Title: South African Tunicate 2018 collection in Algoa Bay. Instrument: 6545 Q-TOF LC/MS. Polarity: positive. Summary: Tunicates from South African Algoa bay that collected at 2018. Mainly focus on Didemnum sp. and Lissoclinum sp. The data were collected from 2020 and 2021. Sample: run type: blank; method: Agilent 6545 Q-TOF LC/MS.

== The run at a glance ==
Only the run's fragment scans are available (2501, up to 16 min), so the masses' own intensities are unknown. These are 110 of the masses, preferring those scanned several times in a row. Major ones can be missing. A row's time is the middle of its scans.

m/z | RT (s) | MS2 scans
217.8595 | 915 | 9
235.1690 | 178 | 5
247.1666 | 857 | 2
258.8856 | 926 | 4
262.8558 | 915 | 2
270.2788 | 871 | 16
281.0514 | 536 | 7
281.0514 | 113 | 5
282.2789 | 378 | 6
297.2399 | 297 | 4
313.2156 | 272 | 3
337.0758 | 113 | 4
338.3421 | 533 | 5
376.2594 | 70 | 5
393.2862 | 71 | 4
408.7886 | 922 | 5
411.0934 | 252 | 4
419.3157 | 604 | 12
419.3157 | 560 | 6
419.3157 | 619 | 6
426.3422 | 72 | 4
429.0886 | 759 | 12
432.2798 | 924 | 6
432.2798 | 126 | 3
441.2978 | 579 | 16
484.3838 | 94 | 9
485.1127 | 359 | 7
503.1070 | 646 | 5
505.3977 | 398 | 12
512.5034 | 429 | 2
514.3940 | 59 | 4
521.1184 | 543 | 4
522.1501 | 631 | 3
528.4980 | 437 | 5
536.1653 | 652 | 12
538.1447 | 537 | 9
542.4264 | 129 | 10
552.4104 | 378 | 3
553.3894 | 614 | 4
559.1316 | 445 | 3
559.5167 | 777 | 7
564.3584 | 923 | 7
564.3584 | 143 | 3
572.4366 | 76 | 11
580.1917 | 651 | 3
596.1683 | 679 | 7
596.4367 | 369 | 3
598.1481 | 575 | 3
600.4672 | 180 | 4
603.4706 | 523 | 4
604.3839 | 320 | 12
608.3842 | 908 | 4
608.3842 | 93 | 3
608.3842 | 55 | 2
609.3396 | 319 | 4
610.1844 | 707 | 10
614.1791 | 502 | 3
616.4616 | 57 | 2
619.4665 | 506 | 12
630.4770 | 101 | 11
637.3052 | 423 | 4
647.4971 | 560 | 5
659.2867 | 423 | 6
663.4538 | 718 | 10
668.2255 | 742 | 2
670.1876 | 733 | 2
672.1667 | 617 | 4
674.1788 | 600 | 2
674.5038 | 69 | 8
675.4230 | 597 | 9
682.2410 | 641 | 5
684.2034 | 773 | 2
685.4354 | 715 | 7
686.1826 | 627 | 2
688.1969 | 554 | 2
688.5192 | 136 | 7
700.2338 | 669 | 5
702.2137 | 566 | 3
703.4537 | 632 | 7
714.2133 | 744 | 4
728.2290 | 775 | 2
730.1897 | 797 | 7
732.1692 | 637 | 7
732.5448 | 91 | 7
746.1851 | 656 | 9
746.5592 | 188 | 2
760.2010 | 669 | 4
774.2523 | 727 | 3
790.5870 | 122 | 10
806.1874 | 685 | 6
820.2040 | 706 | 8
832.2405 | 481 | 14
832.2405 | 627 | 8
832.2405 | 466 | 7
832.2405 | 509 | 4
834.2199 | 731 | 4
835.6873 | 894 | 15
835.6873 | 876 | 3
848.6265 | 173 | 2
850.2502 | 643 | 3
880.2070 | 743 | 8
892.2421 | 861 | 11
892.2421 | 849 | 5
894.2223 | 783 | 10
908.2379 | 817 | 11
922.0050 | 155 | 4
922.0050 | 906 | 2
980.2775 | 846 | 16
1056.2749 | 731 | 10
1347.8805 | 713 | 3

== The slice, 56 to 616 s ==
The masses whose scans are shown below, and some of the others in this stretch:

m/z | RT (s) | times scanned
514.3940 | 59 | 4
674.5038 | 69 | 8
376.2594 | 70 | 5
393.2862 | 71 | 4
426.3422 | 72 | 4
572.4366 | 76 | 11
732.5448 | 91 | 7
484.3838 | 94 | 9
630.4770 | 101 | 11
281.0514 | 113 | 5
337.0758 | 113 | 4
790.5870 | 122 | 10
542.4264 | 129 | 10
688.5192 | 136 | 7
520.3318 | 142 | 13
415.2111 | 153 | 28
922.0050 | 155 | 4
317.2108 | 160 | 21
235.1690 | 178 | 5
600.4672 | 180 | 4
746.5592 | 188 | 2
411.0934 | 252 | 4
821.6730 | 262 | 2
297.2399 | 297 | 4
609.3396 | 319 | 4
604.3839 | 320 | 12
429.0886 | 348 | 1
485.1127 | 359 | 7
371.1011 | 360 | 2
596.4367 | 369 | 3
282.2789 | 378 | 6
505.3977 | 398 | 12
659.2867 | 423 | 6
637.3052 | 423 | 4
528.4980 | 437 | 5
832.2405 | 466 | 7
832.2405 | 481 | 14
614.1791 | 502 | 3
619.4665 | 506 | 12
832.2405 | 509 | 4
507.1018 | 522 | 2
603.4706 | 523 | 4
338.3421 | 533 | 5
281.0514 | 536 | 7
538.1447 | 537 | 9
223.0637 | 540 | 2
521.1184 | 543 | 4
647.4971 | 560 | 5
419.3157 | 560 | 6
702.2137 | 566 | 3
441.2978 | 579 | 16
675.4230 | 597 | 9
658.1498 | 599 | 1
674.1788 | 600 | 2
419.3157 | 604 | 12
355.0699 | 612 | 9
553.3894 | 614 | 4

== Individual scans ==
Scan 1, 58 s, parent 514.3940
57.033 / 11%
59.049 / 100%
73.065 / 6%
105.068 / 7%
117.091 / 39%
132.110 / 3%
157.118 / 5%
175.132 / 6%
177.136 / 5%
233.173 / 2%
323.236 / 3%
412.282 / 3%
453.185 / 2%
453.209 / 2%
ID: Ion C25H56NO9+, likely [M+NH4]+ of C25H52O9; structure open. Class: Organooxygen compounds.
Chance of each structure for C25H52O9 [M+NH4]+: COC(C)COC(C)COC(C)COC(C)COC(C)COC(C)COC(C)COC(C)CO (16%); COCC(C)OCC(C)OCC(C)OCC(C)OCC(C)OCC(C)OCC(C)OCC(C)O (9%); none of these (75%)
Peak assignments: 57.033 C3H5O+; 59.049 C3H7O+; 73.065 C4H9O+; 117.091 C6H13O2+; 175.132 C9H19O3+

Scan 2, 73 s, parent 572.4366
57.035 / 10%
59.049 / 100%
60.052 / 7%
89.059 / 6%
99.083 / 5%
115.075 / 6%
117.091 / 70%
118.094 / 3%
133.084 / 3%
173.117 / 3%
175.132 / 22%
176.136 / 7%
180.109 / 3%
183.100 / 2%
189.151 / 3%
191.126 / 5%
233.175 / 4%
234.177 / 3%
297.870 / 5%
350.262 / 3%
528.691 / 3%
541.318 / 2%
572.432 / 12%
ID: Ion formula probably C28H62NO10+. This spectrum alone may not be enough to confirm it.
Chance of each structure for C28H58O10 [M+NH4]+: CCCCCCCCCCOCCOCCOCCOCCOCCOCCOCCOCCOCCO (31%); none of these (69%)
Peak assignments: 59.049 C3H7O+; 89.059 C4H9O2+; 115.075 C6H11O2+; 117.091 C6H13O2+; 572.432 C28H62NO10+ (precursor)

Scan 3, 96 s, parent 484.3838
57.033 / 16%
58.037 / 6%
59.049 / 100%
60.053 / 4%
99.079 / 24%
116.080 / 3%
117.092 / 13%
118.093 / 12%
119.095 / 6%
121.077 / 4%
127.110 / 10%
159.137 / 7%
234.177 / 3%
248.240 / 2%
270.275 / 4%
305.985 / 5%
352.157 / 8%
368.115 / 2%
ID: Ion C24H54NO8+, likely [M+NH4]+ of C24H50O8; structure open. This scan alone may not settle the call.
Chance of each structure for C24H50O8 [M+NH4]+: CCCOC(C)COC(C)COC(C)COC(C)COC(C)COC(C)COC(C)CO (27%); CC(O)COC(C)COC(C)COC(C)COC(C)COC(C)COC(C)COC(C)C (in silico) (11%); none of these (62%)
Peak assignments: 57.033 C3H5O+; 59.049 C3H7O+; 159.137 C9H19O2+

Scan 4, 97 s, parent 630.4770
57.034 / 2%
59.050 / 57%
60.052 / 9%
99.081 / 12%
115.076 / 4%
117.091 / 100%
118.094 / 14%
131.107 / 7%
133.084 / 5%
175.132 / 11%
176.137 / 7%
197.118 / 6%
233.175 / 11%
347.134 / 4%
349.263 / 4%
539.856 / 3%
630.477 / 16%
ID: Ion C31H68NO11+, likely [M+NH4]+ of C31H64O11; structure open. This scan alone may not settle the call.
Chance of each structure for C31H64O11 [M+NH4]+: COC(C)COC(C)COC(C)COC(C)COC(C)COC(C)COC(C)COC(C)COC(C)COC(C)CO (7%); COCC(C)OCC(C)OCC(C)OCC(C)OCC(C)OCC(C)OCC(C)OCC(C)OCC(C)OCC(C)O (in silico) (3%); none of these (90%)
Peak assignments: 59.050 C3H7O+; 117.091 C6H13O2+; 131.107 C7H15O2+; 175.132 C9H19O3+; 233.175 C12H25O4+; 630.477 C31H68NO11+ (precursor)

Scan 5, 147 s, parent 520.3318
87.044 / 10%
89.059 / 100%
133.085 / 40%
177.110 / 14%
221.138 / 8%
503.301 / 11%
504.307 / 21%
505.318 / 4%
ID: Formula C22H46O12, ion [M+NH4]+. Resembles undecaethylene glycol (OCCOCCOCCOCCOCCOCCOCCOCCOCCOCCOCCO) but not peak for peak; possibly an isomer.
Peak assignments: 87.044 C4H7O2+; 89.059 C4H9O2+; 133.085 C6H13O3+; 221.138 C10H21O5+

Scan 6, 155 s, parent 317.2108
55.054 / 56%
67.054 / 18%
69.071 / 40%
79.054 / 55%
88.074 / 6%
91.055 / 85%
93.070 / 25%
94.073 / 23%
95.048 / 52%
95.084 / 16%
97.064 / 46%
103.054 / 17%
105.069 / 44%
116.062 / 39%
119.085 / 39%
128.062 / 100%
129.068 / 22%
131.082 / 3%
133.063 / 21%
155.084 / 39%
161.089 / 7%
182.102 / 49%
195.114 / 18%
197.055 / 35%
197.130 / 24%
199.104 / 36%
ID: Composition C20H29O3+; not identified further.
Chance of each structure: PGI2, CCCCCC(O)C=CC1C(O)CC2OC(=CCCCC(=O)O)CC21 as [M+H-2H2O]+ (9%); 15-deoxy-PGJ2, CCCCCC=CC=C1C(=O)C=CC1CC=CCCCC(=O)O as [M+H]+ (5%); none of these (86%)
Peak assignments: 55.054 C4H7+; 67.054 C5H7+; 79.054 C6H7+; 91.055 C7H7+; 93.070 C7H9+; 95.048 C6H7O+; 97.064 C6H9O+; 103.054 C8H7+; 105.069 C8H9+; 116.062 C9H8+•; 119.085 C9H11+; 128.062 C10H8+•

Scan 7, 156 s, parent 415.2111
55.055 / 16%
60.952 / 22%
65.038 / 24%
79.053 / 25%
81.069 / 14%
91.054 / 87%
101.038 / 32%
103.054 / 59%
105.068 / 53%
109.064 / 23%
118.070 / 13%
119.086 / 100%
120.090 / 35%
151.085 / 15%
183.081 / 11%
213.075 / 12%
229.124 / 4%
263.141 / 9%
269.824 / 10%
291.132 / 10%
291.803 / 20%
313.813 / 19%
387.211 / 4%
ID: Composition C24H31O6+; not identified further.
Chance of each structure: Schizandrin, COc1cc2c(c(OC)c1OC)-c1c(cc(OC)c(OC)c1OC)CC(C)(O)C(C)C2 as [M+H-H2O]+ (11%); CC1CC=C2C13CC1(O)OC(OCC2(C)C1(C)O)C3OC(=O)CCc1ccccc1 as [M+H]+ (3%); none of these (86%)
Peak assignments: 55.055 C4H7+; 65.038 C5H5+; 79.053 C6H7+; 91.054 C7H7+; 101.038 C8H5+; 103.054 C8H7+; 119.086 C9H11+; 183.081 C13H11O+; 213.075 C10H13O5+

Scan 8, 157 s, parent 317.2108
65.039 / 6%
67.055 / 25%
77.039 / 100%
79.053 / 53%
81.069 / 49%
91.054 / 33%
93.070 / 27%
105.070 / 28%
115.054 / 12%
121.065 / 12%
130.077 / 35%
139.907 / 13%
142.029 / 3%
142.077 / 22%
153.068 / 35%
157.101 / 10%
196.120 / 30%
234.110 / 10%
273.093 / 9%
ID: Composition C20H29O3+; not identified further.
Chance of each structure: Cinerin i, CC=CCC1=C(C)C(OC(=O)C2C(C=C(C)C)C2(C)C)CC1=O as [M+H]+ (6%); PGI2, CCCCCC(O)C=CC1C(O)CC2OC(=CCCCC(=O)O)CC21 as [M+H-2H2O]+ (5%); CC12CCCC1C1CCC3=CC(=O)C(OC=O)CC3(C)C1CC2 as [M+H]+ (5%); none of these (84%)
Peak assignments: 65.039 C5H5+; 67.055 C5H7+; 77.039 C6H5+; 79.053 C6H7+; 81.069 C6H9+; 91.054 C7H7+; 93.070 C7H9+; 105.070 C8H9+; 115.054 C9H7+; 121.065 C8H9O+; 130.077 C10H10+•; 142.077 C11H10+•; 157.101 C12H13+

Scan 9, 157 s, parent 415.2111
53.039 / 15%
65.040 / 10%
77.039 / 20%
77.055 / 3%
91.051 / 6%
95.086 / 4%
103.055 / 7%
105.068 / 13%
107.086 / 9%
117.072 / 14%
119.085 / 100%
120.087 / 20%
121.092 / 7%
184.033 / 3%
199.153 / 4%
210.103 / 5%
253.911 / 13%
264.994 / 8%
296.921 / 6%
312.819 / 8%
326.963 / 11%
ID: Composition C24H31O6+; not identified further.
Chance of each structure for C24H32O7 [M+H-H2O]+: Gelomulide O, CC(=O)OC1CC(OC(C)=O)C2(C)C(CCC34OC3C3=C(C)C(=O)OC3CC42)C1(C)C (11%); none of these (89%)
Peak assignments: 53.039 C4H5+; 77.039 C6H5+; 95.086 C7H11+; 103.055 C8H7+; 107.086 C8H11+; 119.085 C9H11+

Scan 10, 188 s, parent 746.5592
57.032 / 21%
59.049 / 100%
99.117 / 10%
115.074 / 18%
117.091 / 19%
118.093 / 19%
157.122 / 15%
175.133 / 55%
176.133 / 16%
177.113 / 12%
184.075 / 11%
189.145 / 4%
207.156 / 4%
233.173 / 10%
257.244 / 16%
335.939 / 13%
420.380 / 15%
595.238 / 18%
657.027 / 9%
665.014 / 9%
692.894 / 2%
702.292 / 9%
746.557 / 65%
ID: By mass alone: 117.091 C6H13O2+, 99.117 C7H15+, 59.049 C3H7O+. No confident formula. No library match.

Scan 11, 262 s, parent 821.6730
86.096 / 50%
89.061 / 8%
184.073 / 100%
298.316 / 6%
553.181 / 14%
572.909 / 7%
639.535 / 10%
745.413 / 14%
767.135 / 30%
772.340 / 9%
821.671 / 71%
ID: Ion C45H94N2O8P+, likely [M+NH4]+ of C45H90NO8P; structure open.
Peak assignments: 86.096 C5H12N+; 184.073 C5H15NO4P+; 639.535 C35H76O7P+; 821.671 C45H94N2O8P+ (precursor)

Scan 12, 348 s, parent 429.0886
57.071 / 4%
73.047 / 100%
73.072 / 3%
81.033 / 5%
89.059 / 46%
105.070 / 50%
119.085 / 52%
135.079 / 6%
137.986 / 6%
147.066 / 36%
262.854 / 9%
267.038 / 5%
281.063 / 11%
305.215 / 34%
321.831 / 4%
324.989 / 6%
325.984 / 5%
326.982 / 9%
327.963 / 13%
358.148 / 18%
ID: By mass alone: 119.085 C9H11+, 105.070 C8H9+, 89.059 C4H9O2+. Often a marker: 89.059 (polyethylene glycol unit); isomers are possible. No confident formula. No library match.

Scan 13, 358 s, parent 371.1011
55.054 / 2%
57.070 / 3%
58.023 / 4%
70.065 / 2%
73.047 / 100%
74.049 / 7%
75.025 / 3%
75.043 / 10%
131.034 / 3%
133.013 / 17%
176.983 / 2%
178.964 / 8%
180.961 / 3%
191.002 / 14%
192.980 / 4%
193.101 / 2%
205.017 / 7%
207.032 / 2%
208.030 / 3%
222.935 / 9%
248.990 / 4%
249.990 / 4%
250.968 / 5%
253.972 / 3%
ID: Likely siloxane background ion.

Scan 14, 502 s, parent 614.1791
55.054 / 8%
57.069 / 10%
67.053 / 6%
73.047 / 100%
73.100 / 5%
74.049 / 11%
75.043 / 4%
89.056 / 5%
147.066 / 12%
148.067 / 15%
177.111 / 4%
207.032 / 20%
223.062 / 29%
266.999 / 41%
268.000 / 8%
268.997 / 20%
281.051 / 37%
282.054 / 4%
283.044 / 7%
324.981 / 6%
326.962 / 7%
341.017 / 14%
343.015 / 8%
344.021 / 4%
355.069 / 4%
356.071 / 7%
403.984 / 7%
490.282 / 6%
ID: Likely siloxane background ion. This scan alone may not settle the call.

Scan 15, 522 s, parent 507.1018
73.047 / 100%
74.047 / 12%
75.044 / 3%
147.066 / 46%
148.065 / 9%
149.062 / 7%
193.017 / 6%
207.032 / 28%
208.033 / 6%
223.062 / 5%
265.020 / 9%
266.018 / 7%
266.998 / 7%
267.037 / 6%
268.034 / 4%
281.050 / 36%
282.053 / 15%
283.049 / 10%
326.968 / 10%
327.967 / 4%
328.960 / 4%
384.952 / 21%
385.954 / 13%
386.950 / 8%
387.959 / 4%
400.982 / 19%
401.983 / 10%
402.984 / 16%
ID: Likely siloxane background ion.

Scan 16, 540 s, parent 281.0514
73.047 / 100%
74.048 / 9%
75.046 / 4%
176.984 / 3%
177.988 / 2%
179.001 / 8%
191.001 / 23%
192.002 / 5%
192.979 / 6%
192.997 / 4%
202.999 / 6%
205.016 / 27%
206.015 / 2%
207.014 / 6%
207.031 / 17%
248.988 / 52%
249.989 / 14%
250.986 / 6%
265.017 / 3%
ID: Likely siloxane background ion.

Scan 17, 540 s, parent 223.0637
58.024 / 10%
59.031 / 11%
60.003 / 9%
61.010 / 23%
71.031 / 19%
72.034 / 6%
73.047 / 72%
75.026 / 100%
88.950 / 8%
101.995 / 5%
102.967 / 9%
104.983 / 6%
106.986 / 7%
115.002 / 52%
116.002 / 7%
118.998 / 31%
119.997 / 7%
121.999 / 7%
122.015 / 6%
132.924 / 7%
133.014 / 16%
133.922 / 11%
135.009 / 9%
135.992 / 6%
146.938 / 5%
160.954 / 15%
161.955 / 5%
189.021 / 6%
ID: Losses from the precursor: C6H10O5 to 61.010. No confident formula. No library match.

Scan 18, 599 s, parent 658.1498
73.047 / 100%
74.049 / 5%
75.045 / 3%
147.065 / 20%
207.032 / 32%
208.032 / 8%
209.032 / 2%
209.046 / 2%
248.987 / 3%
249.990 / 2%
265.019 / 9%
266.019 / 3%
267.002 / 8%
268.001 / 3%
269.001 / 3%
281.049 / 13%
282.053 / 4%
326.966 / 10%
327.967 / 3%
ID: Likely siloxane background ion.

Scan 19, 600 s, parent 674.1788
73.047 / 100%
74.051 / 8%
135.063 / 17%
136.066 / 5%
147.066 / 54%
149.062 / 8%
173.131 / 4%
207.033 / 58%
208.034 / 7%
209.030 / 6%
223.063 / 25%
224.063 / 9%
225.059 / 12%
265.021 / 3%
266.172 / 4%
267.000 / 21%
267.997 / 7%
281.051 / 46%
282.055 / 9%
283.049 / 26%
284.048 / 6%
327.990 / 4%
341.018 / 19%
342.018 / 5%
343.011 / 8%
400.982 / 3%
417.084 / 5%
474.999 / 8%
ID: Likely siloxane background ion.

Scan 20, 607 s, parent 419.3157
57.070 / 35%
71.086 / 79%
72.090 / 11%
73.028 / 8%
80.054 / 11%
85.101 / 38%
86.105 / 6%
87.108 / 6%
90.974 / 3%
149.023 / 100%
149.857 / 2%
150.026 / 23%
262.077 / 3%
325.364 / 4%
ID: Candidate ion formulas, none certain: C26H43O4+, score 0.83. If right, neutral C26H42O4, [M+H]+. Assuming C26H43O4+: fragment formulas: 149.023 C8H5O3+, 85.101 C6H13+, 73.028 C3H5O2+, 71.086 C5H11+, 57.070 C4H9+. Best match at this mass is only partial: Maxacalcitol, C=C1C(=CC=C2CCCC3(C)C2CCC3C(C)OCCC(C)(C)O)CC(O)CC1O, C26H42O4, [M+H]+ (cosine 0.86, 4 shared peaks).

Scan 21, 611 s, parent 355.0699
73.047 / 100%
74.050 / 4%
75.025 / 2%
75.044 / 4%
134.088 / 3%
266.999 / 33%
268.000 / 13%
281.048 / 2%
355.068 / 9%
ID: Likely siloxane background ion.

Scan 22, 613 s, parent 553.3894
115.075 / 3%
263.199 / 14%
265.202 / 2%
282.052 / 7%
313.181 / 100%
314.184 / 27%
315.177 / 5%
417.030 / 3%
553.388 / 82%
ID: Ion formula probably C30H58NaO5S+.
Chance of each structure for C30H58O5S [M+Na]+: Didodecyl 3,3'-sulphinylbispropionate, CCCCCCCCCCCCOC(=O)CC[S+]([O-])CCC(=O)OCCCCCCCCCCCC (21%); none of these (79%)
Peak assignments: 263.199 C15H28NaO2+; 313.181 C15H30NaO3S+; 553.388 C30H58NaO5S+ (precursor)

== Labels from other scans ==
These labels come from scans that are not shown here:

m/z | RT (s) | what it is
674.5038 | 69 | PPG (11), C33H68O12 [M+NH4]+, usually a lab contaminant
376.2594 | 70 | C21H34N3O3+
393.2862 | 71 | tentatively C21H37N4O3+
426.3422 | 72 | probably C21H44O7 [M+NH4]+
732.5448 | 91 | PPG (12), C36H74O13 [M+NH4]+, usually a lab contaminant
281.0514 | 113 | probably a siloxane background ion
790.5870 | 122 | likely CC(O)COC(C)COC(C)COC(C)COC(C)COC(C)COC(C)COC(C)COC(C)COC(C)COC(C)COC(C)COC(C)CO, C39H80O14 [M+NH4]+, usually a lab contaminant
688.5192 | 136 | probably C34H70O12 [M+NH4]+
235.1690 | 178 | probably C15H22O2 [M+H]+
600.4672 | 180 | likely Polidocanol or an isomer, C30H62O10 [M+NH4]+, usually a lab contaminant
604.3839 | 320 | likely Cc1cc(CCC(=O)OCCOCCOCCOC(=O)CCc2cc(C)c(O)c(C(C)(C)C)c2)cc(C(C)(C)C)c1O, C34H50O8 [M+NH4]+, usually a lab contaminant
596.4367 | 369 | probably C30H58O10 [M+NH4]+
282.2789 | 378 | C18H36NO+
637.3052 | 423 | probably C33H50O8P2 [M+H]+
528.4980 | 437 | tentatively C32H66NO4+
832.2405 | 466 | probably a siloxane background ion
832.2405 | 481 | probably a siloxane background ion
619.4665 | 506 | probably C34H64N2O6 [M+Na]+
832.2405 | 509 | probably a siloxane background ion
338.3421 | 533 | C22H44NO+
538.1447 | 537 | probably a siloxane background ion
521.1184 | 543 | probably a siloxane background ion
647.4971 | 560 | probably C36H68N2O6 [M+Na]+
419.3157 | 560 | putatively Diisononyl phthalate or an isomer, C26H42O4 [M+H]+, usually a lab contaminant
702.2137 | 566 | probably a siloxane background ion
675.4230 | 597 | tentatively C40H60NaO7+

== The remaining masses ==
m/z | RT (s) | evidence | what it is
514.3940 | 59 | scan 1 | probably C25H52O9 [M+NH4]+
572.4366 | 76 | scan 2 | tentatively C28H62NO10+
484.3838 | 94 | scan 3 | probably C24H50O8 [M+NH4]+
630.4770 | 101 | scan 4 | probably C31H64O11 [M+NH4]+
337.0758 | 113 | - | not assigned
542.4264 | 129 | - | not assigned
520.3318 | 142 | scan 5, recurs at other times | tentatively undecaethylene glycol or an isomer, C22H46O12 [M+NH4]+, usually a lab contaminant (perhaps background, or a peak's tail)
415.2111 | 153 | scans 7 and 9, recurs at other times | C24H31O6+ (perhaps background, or a peak's tail)
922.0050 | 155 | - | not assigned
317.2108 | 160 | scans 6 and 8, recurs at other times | C20H29O3+ (perhaps background, or a peak's tail)
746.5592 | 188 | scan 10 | not assigned
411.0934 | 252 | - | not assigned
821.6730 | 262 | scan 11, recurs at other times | probably C45H90NO8P [M+NH4]+ (perhaps background, or a peak's tail)
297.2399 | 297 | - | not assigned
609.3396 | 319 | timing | probably [M+Na]+ of the molecule that gives 604.3839 (C34H50O8), usually a lab contaminant
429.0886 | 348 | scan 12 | not assigned
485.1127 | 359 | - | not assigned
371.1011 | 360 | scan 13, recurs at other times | probably a siloxane background ion (perhaps background, or a peak's tail)
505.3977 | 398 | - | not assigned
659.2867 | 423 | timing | probably [M+Na]+ of the molecule that gives 637.3052 (C33H50O8P2)
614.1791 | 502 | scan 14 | probably a siloxane background ion
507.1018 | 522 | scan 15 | probably a siloxane background ion
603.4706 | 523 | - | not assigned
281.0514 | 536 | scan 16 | probably a siloxane background ion
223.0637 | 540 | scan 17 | not assigned
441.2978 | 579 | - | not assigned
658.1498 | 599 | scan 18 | probably a siloxane background ion
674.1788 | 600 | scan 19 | probably a siloxane background ion
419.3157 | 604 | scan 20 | not assigned
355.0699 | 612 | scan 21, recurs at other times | probably a siloxane background ion (perhaps background, or a peak's tail)
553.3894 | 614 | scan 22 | tentatively C30H58NaO5S+

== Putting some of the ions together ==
- At 320 s, 2 masses probably come from one molecule, likely Cc1cc(CCC(=O)OCCOCCOCCOC(=O)CCc2cc(C)c(O)c(C(C)(C)C)c2)cc(C(C)(C)C)c1O (C34H50O8), usually a lab contaminant: 604.3839 [M+NH4]+ and 609.3396 [M+Na]+.
- At 423 s, 2 masses probably come from one molecule, C33H50O8P2: 637.3052 [M+H]+ and 659.2867 [M+Na]+.